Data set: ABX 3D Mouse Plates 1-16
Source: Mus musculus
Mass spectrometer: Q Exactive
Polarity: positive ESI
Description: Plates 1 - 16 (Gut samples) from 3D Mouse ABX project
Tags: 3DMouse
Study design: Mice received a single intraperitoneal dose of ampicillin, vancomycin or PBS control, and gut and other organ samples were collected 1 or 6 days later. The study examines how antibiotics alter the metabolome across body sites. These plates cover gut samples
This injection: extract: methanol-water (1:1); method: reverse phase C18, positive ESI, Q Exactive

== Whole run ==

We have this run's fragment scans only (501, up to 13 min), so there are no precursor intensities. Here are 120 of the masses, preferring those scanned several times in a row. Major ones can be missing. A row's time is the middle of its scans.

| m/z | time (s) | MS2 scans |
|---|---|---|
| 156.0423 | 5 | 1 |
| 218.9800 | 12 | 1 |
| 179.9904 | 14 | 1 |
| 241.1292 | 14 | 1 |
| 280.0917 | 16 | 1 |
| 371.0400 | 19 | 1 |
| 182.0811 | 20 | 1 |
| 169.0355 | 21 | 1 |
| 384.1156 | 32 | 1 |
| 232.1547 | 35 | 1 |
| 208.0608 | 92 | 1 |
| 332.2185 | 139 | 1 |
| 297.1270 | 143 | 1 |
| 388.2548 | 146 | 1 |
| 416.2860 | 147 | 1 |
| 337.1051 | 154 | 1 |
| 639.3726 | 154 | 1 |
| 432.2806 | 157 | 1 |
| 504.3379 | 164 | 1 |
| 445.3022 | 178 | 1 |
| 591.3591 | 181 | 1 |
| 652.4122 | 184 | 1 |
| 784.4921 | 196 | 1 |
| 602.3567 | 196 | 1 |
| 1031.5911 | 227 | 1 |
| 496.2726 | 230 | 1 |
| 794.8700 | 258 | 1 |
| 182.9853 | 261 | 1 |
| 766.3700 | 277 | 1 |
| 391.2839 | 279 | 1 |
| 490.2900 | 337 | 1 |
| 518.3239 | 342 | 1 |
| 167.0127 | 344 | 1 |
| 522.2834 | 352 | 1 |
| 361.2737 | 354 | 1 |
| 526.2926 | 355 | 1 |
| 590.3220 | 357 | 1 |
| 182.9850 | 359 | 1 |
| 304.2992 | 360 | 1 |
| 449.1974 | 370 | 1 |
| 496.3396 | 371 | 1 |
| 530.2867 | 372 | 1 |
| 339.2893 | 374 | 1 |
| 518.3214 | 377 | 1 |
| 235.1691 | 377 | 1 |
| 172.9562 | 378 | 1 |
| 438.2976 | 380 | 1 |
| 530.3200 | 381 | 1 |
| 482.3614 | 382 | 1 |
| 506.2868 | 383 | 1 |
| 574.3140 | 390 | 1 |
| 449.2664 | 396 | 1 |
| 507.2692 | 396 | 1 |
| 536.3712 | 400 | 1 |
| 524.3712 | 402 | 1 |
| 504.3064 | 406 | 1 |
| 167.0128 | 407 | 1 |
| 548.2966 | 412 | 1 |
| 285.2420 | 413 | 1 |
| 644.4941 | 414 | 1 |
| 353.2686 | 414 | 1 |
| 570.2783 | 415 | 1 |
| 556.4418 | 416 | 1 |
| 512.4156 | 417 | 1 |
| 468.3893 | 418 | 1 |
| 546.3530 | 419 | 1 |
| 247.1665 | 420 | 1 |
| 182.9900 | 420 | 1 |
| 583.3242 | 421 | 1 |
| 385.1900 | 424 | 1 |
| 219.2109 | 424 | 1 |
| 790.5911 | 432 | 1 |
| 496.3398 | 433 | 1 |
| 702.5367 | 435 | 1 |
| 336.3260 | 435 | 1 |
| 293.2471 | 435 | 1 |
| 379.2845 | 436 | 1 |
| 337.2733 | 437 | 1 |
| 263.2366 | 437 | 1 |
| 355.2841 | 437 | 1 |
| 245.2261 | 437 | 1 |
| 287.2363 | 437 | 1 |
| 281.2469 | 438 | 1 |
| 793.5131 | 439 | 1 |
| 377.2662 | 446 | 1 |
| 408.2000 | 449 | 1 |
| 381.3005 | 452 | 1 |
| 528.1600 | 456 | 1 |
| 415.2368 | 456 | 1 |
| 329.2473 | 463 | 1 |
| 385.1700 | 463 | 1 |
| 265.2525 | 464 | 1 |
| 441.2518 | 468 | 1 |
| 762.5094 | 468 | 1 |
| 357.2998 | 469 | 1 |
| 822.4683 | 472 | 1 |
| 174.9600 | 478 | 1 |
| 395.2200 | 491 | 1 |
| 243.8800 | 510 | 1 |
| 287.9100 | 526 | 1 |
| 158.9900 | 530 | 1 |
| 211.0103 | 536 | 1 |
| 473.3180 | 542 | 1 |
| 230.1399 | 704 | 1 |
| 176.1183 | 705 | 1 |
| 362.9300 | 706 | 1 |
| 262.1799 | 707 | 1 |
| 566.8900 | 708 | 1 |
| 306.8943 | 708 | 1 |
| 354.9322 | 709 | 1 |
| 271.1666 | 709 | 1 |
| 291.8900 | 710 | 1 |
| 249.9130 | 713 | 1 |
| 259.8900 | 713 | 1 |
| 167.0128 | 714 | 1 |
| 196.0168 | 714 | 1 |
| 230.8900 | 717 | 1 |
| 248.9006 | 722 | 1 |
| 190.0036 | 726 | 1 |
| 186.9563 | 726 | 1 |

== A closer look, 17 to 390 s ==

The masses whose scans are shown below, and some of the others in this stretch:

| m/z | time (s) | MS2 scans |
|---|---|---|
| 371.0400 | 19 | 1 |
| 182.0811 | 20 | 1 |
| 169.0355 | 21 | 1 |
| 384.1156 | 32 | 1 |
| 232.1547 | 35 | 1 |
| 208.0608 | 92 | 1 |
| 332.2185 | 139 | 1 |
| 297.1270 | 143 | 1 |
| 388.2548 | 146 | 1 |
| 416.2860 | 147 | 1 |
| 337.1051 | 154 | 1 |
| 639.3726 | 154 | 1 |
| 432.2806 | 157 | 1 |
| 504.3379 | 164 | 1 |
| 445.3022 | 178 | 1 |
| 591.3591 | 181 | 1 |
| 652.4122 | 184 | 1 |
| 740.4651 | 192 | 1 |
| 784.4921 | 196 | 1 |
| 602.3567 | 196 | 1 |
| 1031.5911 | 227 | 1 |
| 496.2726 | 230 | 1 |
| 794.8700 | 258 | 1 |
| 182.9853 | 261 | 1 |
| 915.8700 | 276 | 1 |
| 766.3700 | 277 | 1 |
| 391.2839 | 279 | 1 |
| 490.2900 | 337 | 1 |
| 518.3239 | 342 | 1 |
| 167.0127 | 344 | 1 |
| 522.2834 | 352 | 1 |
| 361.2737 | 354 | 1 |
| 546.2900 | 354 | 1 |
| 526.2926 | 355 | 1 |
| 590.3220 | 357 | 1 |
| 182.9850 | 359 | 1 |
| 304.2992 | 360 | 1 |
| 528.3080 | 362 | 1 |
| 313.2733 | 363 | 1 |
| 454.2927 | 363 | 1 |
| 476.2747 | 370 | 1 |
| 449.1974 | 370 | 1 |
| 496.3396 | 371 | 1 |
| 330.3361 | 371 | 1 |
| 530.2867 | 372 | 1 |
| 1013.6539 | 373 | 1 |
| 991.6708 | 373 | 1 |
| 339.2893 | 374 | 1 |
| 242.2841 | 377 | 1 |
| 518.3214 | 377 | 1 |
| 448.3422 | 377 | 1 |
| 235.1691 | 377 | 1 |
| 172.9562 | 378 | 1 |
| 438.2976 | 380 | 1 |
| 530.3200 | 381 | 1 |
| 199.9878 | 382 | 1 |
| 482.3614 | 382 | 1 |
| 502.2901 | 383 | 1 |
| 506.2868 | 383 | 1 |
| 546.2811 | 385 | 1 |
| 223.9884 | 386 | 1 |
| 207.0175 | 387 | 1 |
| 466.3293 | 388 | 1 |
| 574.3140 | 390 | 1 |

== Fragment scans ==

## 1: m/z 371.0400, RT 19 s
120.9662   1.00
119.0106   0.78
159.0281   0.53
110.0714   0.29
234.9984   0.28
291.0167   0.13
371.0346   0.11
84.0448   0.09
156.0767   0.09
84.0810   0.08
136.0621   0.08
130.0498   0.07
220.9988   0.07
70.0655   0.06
Small ions: 156.0767 C6H10N3O2+, 136.0621 C5H6N5+, 130.0498 C5H8NO3+, 110.0714 C5H8N3+, 84.0810 C5H10N+, 84.0448 C4H6NO+, 70.0655 C4H8N+. Possible markers: 110.0714 (histidine immonium). No formula scored well. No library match.

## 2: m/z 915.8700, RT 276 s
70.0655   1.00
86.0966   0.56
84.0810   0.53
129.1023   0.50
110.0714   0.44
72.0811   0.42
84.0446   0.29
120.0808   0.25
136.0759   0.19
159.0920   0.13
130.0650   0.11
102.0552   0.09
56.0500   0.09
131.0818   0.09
Small ions: 159.0920 C10H11N2+, 136.0759 C8H10NO+, 131.0818 C5H11N2O2+, 130.0650 C9H8N+, 129.1023 C6H13N2O+, 120.0808 C8H10N+, 110.0714 C5H8N3+, 102.0552 C4H8NO2+, 86.0966 C5H12N+, 84.0810 C5H10N+, 84.0446 C4H6NO+, 72.0811 C4H10N+, 70.0655 C4H8N+, 56.0500 C3H6N+. Possible markers: 136.0759 (tyrosine immonium), 120.0808 (phenylalanine immonium), 110.0714 (histidine immonium). No formula scored well. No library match.

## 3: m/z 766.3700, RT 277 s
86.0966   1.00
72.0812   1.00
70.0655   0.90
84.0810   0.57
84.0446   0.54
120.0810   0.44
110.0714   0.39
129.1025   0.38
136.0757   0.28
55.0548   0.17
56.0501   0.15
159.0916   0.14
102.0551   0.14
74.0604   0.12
Small ions: 159.0916 C10H11N2+, 136.0757 C8H10NO+, 129.1025 C6H13N2O+, 120.0810 C8H10N+, 110.0714 C5H8N3+, 102.0551 C4H8NO2+, 86.0966 C5H12N+, 84.0810 C5H10N+, 84.0446 C4H6NO+, 74.0604 C3H8NO+, 72.0812 C4H10N+, 70.0655 C4H8N+, 56.0501 C3H6N+, 55.0548 C4H7+. Possible markers: 136.0757 (tyrosine immonium), 120.0810 (phenylalanine immonium), 110.0714 (histidine immonium). No formula scored well. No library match.

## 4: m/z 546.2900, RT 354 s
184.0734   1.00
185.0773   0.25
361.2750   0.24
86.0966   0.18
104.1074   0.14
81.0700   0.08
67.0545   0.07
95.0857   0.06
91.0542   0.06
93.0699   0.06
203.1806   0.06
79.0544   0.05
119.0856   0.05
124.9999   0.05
Small ions: 104.1074 C5H14NO+, 95.0857 C7H11+, 93.0699 C7H9+, 91.0542 C7H7+, 86.0966 C5H12N+, 81.0700 C6H9+, 79.0544 C6H7+, 67.0545 C5H7+. No formula scored well. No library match.

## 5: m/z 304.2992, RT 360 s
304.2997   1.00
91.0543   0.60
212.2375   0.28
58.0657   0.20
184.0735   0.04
[M]+ of C21H38N: Benzododecinium, CCCCCCCCCCCC[N+](C)(C)Cc1ccccc1, or an isomer much like it. Estimated probability 0.96. Likely class: Benzene and substituted derivatives.
Assigned peaks: 58.0657 = C3H8N+; 91.0543 = C7H7+; 212.2375 = C14H30N+ (loss of C7H8); 304.2997 = C21H38N+ precursor

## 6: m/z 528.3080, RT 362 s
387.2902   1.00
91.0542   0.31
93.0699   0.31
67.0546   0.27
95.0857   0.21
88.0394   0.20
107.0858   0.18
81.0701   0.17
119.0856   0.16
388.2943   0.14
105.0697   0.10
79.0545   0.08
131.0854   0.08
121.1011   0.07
Lipid: LPE 22:5 (C27H46NO7P, [M+H]+). The chain is known only by its carbons and double bonds.
Assigned peaks: 67.0546 = C5H7+; 79.0545 = C6H7+; 81.0701 = C6H9+; 88.0394 = C3H6NO2+; 91.0542 = C7H7+; 93.0699 = C7H9+; 95.0857 = C7H11+; 105.0697 = C8H9+; 107.0858 = C8H11+; 119.0856 = C9H11+; 121.1011 = C9H13+; 131.0854 = C10H11+; 387.2902 = C25H39O3+ (loss of C2H8NO4P)

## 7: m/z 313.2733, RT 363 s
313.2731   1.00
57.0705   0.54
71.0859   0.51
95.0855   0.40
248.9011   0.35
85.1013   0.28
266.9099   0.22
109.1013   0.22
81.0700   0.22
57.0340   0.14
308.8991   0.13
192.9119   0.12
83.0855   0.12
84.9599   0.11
Composition C19H37O3+; not identified further. May be an in-source fragment. Estimated probability 1.00.
Assigned peaks: 57.0340 = C3H5O+; 57.0705 = C4H9+; 71.0859 = C5H11+; 81.0700 = C6H9+; 83.0855 = C6H11+; 85.1013 = C6H13+; 95.0855 = C7H11+; 109.1013 = C8H13+; 313.2731 = C19H37O3+ precursor

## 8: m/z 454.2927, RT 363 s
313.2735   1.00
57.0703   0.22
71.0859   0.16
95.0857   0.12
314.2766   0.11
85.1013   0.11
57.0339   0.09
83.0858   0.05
Lipid: LPE 16:0 (C21H44NO7P, [M+H]+). The spectrum gives chain length, not branching or attachment site.
Assigned peaks: 57.0339 = C3H5O+; 57.0703 = C4H9+; 71.0859 = C5H11+; 83.0858 = C6H11+; 85.1013 = C6H13+; 95.0857 = C7H11+; 313.2735 = C19H37O3+ (loss of C2H8NO4P)

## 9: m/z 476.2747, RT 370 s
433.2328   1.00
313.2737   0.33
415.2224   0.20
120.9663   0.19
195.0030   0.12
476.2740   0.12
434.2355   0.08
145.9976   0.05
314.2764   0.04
LPE 16:0, C21H44NO7P, [M+Na]+ (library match).
Assigned peaks: 145.9976 = C2H6NNaO3P+; 195.0030 = C3H9NaO6P+; 313.2737 = C19H37O3+ (loss of C2H7NNaO4P); 415.2224 = C19H37NaO6P+ (loss of C2H7NO); 433.2328 = C19H39NaO7P+ (loss of C2H5N); 476.2740 = C21H44NNaO7P+ precursor

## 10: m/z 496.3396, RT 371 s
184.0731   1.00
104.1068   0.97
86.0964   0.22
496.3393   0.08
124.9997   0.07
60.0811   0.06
Lipid: LPC 16:0 (C24H50NO7P, [M+H]+).
Assigned peaks: 60.0811 = C3H10N+; 86.0964 = C5H12N+; 104.1068 = C5H14NO+; 124.9997 = C2H6O4P+; 184.0731 = C5H15NO4P+; 496.3393 = C24H51NO7P+ precursor

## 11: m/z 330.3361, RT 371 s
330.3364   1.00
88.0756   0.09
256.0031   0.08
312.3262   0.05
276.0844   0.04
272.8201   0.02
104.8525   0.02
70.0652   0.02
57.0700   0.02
Composition C20H44NO2+; not identified further. Estimated probability 0.92.
Assigned peaks: 57.0700 = C4H9+; 70.0652 = C4H8N+; 88.0756 = C4H10NO+; 312.3262 = C20H42NO+ (loss of H2O); 330.3364 = C20H44NO2+ precursor
Possible structures for C20H43NO2 [M+H]+ (probability): 2-[hexadecyl(2-hydroxyethyl)amino]ethanol, CCCCCCCCCCCCCCCCN(CCO)CCO (38%); none of these (62%)

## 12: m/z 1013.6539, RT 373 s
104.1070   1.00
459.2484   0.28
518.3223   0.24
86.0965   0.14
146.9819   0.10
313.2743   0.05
Comes out with scan 10, and the two masses fit one molecule, C24H50NO7P, as [M+H]+ there and [2M+Na]+ here. So this ion is probably C48H100N2NaO14P2+.
Assigned peaks: 86.0965 = C5H12N+; 104.1070 = C5H14NO+; 146.9819 = C2H5NaO4P+; 518.3223 = C24H50NNaO7P+

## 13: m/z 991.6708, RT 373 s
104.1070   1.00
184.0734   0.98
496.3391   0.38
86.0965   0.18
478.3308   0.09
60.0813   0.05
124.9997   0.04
Appears at about the same time as scan 10, and the two masses fit one molecule, C24H50NO7P, as [M+H]+ there and [2M+H]+ here. So this ion is probably C48H101N2O14P2+.
Assigned peaks: 60.0813 = C3H10N+; 86.0965 = C5H12N+; 104.1070 = C5H14NO+; 124.9997 = C2H6O4P+; 184.0734 = C5H15NO4P+; 496.3391 = C24H51NO7P+

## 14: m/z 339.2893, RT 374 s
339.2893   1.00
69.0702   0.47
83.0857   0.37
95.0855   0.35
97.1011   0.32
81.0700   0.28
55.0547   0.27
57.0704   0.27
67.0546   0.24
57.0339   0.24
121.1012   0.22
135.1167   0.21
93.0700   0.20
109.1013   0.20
Ion C21H39O3+, likely [M+H-H2O]+ of C21H40O4; structure open. Estimated probability 0.97.
Assigned peaks: 55.0547 = C4H7+; 57.0339 = C3H5O+; 57.0704 = C4H9+; 67.0546 = C5H7+; 69.0702 = C5H9+; 81.0700 = C6H9+; 83.0857 = C6H11+; 93.0700 = C7H9+; 95.0855 = C7H11+; 97.1011 = C7H13+; 109.1013 = C8H13+; 121.1012 = C9H13+; 135.1167 = C10H15+; 339.2893 = C21H39O3+ precursor

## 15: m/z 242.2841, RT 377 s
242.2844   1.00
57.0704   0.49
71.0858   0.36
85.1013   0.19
Composition C16H36N+; not identified further. Estimated probability 1.00. Likely class: Organonitrogen compounds.
Assigned peaks: 57.0704 = C4H9+ (loss of C12H27N); 71.0858 = C5H11+ (loss of C11H25N); 85.1013 = C6H13+ (loss of C10H23N); 242.2844 = C16H36N+ precursor

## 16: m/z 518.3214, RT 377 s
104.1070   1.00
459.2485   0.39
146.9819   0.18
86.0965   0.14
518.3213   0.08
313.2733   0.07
[M+Na]+ of LPC 16:0, C24H50NO7P; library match, given at the level the spectrum supports. Class: lysophosphatidylcholine.
Assigned peaks: 86.0965 = C5H12N+; 104.1070 = C5H14NO+; 146.9819 = C2H5NaO4P+; 313.2733 = C19H37O3+; 459.2485 = C21H41NaO7P+ (loss of C3H9N); 518.3213 = C24H50NNaO7P+ precursor

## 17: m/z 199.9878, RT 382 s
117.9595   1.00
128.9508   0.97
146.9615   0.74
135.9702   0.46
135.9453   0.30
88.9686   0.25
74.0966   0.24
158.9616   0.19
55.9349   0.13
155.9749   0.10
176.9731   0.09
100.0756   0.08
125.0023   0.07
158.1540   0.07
Reads as inorganic or metal-containing ion. Estimated probability 0.80.

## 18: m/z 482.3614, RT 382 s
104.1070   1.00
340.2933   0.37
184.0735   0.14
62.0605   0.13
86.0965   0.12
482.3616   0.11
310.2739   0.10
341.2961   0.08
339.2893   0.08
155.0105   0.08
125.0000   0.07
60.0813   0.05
Tentatively the lipid LPC O-16:0 (C24H52NO6P, [M+H]+). Estimated probability 0.57.
Assigned peaks: 60.0813 = C3H10N+; 62.0605 = C2H8NO+; 86.0965 = C5H12N+; 104.1070 = C5H14NO+; 125.0000 = C2H6O4P+; 155.0105 = C3H8O5P+; 184.0735 = C5H15NO4P+; 339.2893 = C21H39O3+; 482.3616 = C24H53NO6P+ precursor

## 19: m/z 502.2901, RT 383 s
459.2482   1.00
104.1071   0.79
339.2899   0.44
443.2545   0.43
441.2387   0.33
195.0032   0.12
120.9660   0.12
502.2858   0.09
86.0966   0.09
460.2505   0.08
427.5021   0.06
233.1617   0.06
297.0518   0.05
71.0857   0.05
Probably LPE 18:1, C23H46NO7P, as [M+Na]+. Estimated probability 0.86.
Assigned peaks: 71.0857 = C5H11+; 86.0966 = C5H12N+; 104.1071 = C5H14NO+; 195.0032 = C3H9NaO6P+; 339.2899 = C21H39O3+ (loss of C2H7NNaO4P); 441.2387 = C21H39NaO6P+ (loss of C2H7NO); 459.2482 = C21H41NaO7P+ (loss of C2H5N); 502.2858 = C23H46NNaO7P+ precursor

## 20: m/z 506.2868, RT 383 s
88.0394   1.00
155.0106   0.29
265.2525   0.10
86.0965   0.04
Tentatively the lipid LPS 18:1 (C24H46NO9P, [M+H-H2O]+). Another ion of the same compound would help confirm this. Estimated probability 0.50.
Assigned peaks: 86.0965 = C5H12N+; 88.0394 = C3H6NO2+; 155.0106 = C3H8O5P+; 265.2525 = C18H33O+

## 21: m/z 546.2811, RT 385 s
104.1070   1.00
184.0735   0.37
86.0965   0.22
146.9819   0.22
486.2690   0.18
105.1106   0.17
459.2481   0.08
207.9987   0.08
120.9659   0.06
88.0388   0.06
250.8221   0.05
Probably LPS 18:1, C24H46NO9P, as [M+Na]+. Another ion of the same compound would help confirm this. Estimated probability 0.77.
Assigned peaks: 86.0965 = C5H12N+; 88.0388 = C3H6NO2+; 104.1070 = C5H14NO+; 146.9819 = C2H5NaO4P+; 207.9987 = C3H8NNaO6P+; 459.2481 = C21H41NaO7P+ (loss of C3H5NO2)

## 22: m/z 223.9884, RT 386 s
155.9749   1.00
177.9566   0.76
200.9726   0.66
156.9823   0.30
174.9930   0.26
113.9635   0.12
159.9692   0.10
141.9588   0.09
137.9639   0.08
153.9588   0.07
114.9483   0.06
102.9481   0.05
Reads as inorganic or metal-containing ion. Estimated probability 0.80.

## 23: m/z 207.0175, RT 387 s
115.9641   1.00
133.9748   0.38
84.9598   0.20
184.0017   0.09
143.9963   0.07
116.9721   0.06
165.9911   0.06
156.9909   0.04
Reads as inorganic or metal-containing ion. Estimated probability 0.80.

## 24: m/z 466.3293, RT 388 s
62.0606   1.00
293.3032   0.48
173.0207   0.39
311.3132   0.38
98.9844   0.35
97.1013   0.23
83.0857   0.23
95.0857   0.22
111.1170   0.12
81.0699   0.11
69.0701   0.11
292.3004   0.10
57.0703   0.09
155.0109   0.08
Ion C23H49NO6P+, likely [M+H]+ of C23H48NO6P; structure open. Estimated probability 0.94. Likely class: Glycerophospholipids.
Assigned peaks: 57.0703 = C4H9+; 62.0606 = C2H8NO+; 69.0701 = C5H9+; 81.0699 = C6H9+; 83.0857 = C6H11+; 95.0857 = C7H11+; 97.1013 = C7H13+; 98.9844 = H4O4P+; 111.1170 = C8H15+; 155.0109 = C3H8O5P+; 173.0207 = C3H10O6P+; 292.3004 = C20H38N+

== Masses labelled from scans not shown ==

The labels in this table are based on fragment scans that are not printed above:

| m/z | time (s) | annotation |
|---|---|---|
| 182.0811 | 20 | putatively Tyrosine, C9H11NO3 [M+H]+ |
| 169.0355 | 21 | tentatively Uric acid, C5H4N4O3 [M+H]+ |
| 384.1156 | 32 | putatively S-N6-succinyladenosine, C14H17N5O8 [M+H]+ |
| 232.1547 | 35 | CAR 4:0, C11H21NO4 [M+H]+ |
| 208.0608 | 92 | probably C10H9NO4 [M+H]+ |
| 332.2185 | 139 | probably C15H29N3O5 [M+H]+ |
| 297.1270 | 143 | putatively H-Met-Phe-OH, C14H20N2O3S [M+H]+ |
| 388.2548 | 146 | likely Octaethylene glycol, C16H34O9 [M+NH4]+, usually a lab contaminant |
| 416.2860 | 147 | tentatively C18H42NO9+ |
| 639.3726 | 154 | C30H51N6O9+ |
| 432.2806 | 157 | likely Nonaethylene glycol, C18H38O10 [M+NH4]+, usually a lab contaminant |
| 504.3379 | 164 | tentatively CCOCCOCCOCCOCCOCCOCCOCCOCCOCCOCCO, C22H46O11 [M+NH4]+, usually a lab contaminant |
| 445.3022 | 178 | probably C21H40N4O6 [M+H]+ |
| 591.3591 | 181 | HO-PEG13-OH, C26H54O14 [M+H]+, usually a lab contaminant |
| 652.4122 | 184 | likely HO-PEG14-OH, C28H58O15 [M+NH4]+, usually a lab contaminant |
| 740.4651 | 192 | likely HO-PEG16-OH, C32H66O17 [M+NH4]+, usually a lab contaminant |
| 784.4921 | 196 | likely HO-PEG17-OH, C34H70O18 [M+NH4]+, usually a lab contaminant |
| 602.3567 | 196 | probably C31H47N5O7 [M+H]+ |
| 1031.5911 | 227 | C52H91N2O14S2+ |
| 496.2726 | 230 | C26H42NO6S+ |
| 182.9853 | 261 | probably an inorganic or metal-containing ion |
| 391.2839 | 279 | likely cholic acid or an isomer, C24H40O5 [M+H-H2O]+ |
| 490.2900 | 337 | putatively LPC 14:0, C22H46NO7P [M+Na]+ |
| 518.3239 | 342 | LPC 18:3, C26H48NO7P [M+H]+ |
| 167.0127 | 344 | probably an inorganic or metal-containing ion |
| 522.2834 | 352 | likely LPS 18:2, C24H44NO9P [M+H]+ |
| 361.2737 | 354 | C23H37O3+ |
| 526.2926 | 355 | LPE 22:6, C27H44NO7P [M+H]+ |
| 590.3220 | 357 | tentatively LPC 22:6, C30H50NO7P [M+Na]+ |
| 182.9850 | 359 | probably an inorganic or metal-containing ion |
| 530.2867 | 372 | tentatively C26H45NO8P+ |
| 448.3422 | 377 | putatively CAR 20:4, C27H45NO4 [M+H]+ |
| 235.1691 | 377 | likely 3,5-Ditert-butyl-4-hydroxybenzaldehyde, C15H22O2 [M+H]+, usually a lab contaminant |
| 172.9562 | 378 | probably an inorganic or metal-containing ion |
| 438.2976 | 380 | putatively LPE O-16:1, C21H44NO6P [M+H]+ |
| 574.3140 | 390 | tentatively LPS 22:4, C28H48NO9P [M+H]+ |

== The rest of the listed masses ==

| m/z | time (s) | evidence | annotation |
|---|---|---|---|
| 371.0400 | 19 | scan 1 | unknown |
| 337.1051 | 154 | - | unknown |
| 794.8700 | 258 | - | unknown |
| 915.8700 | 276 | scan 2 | unknown |
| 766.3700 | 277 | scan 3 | unknown |
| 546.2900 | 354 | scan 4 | unknown |
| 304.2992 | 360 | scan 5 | Benzododecinium or an isomer, C21H38N [M]+, usually a lab contaminant |
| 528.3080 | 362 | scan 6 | LPE 22:5, C27H46NO7P [M+H]+ |
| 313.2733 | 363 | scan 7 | C19H37O3+ |
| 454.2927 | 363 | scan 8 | LPE 16:0, C21H44NO7P [M+H]+ |
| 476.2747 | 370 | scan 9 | putatively LPE 16:0, C21H44NO7P [M+Na]+ |
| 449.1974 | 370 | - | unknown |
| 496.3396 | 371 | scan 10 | LPC 16:0, C24H50NO7P [M+H]+ |
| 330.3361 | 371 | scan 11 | C20H44NO2+ |
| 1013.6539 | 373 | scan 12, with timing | probably [2M+Na]+ of the molecule that gives 496.3396 (LPC 16:0) |
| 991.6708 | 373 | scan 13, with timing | probably [2M+H]+ of the molecule that gives 496.3396 (LPC 16:0) |
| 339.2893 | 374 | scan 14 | probably C21H40O4 [M+H-H2O]+ |
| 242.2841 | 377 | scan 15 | C16H36N+ |
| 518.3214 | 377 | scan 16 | putatively LPC 16:0, C24H50NO7P [M+Na]+ |
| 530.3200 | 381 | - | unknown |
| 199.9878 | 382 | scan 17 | probably an inorganic or metal-containing ion |
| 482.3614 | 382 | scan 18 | tentatively LPC O-16:0, C24H52NO6P [M+H]+ |
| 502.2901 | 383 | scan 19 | likely LPE 18:1, C23H46NO7P [M+Na]+ |
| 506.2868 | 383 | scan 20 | tentatively LPS 18:1, C24H46NO9P [M+H-H2O]+ |
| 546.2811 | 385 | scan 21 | likely LPS 18:1, C24H46NO9P [M+Na]+ |
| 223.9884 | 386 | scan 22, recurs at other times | probably an inorganic or metal-containing ion (perhaps background, or a peak's tail) |
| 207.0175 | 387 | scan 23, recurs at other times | probably an inorganic or metal-containing ion (perhaps background, or a peak's tail) |
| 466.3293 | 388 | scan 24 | probably C23H48NO6P [M+H]+ |

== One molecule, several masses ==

- At 371 s, 3 masses probably come from one molecule, LPC 16:0 (C24H50NO7P): 496.3396 [M+H]+, 991.6708 [2M+H]+ and 1013.6539 [2M+Na]+.